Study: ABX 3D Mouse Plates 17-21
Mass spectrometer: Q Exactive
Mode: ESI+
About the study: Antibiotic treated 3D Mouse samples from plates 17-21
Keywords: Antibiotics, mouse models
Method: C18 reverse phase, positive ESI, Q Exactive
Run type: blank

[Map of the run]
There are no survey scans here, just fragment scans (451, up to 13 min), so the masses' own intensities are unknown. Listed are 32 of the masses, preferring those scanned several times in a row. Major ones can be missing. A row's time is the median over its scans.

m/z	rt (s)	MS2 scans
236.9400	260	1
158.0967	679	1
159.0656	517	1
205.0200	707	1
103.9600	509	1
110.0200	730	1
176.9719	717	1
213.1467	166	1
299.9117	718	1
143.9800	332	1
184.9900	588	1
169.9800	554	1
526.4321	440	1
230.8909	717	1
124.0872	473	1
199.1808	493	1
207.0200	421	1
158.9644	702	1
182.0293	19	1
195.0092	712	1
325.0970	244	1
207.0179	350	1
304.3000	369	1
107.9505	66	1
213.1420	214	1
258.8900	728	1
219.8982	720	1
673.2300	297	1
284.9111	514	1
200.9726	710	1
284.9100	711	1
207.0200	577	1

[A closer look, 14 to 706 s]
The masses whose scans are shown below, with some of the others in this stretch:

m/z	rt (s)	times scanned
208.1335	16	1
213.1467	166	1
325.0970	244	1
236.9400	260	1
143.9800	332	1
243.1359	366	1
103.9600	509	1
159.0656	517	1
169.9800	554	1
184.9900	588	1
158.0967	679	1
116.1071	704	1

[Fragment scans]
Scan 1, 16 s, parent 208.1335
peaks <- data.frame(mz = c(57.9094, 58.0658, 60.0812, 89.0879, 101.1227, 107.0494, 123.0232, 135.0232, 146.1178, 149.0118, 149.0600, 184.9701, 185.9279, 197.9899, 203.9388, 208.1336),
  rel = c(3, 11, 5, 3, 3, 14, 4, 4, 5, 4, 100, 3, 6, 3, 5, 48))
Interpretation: Composition C12H18NO2+; not identified further.
Possible structures (probability): C[N+](C)(C)Cc1ccc(CC(=O)O)cc1 as [M]+ (in silico) 0.10 | Phenylalanine betaine, C[N+](C)(C)C(Cc1ccccc1)C(=O)[O-] as [M]+ 0.05 | not listed 0.85
Annotated peaks: 208.1336: C12H18NO2+ precursor | 149.0600: C9H9O2+ (loss of C3H9N) | 107.0494: C7H7O+ (loss of C5H11NO) | 60.0812: C3H10N+ (loss of C9H8O2) | 58.0658: C3H8N+ (loss of C9H10O2)

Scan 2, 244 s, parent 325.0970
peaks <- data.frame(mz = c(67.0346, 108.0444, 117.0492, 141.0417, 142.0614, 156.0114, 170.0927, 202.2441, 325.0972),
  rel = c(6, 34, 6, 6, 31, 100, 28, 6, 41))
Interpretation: Likely formula C13H16N4O4S ([M+H]+, ion C13H17N4O4S+). Likely class: Benzene and substituted derivatives.
Possible structures for C13H16N4O4S [M+H]+ (probability): CCOc1nc(NS(=O)(=O)c2ccc(N)cc2)cc(OC)n1 (in silico) 0.09 | CCOc1cc(NS(=O)(=O)c2ccc(N)cc2)nc(OC)n1 (in silico) 0.05 | CCOc1cc(OC)nc(NS(=O)(=O)c2ccc(N)cc2)n1 (in silico) 0.03 | not listed 0.83
Annotated peaks: 325.0972: C13H17N4O4S+ precursor | 170.0927: C7H12N3O2+ (loss of C6H5NO2S) | 156.0114: C6H6NO2S+ (loss of C7H11N3O2) | 142.0614: C5H8N3O2+ (loss of C8H9NO2S) | 108.0444: C6H6NO+

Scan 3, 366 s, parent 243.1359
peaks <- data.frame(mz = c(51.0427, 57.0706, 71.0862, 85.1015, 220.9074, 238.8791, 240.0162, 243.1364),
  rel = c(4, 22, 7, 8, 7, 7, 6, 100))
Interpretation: Composition C14H20NaO2+; not identified further. Another ion of the same compound would help confirm this.
Annotated peaks: 243.1364: C14H20NaO2+ precursor | 85.1015: C6H13+ (loss of C8H7NaO2) | 71.0862: C5H11+ (loss of C9H9NaO2) | 57.0706: C4H9+ (loss of C10H11NaO2)

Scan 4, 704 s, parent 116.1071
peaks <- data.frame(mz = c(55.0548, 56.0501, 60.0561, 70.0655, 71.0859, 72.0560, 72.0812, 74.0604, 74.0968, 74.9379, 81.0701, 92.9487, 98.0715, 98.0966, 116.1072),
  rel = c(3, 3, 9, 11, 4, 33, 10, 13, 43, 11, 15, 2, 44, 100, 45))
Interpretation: Composition C6H14NO+; not identified further.
Annotated peaks: 116.1072: C6H14NO+ precursor | 98.0966: C6H12N+ (loss of H2O) | 81.0701: C6H9+ (loss of H2O + NH3) | 74.0968: C4H12N+ (loss of C2H2O) | 74.0604: C3H8NO+ (loss of C3H6) | 72.0812: C4H10N+ (loss of C2H4O) | 70.0655: C4H8N+ (loss of C2H6O)

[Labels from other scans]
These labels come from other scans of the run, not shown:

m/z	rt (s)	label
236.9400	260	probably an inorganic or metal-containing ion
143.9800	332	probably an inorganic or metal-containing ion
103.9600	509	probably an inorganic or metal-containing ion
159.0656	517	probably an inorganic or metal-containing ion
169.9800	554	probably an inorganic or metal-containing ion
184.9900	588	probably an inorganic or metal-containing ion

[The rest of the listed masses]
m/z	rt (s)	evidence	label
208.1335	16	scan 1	C12H18NO2+
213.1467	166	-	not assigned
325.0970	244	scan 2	probably C13H16N4O4S [M+H]+
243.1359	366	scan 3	probably C14H20NaO2+
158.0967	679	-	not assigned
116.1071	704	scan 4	C6H14NO+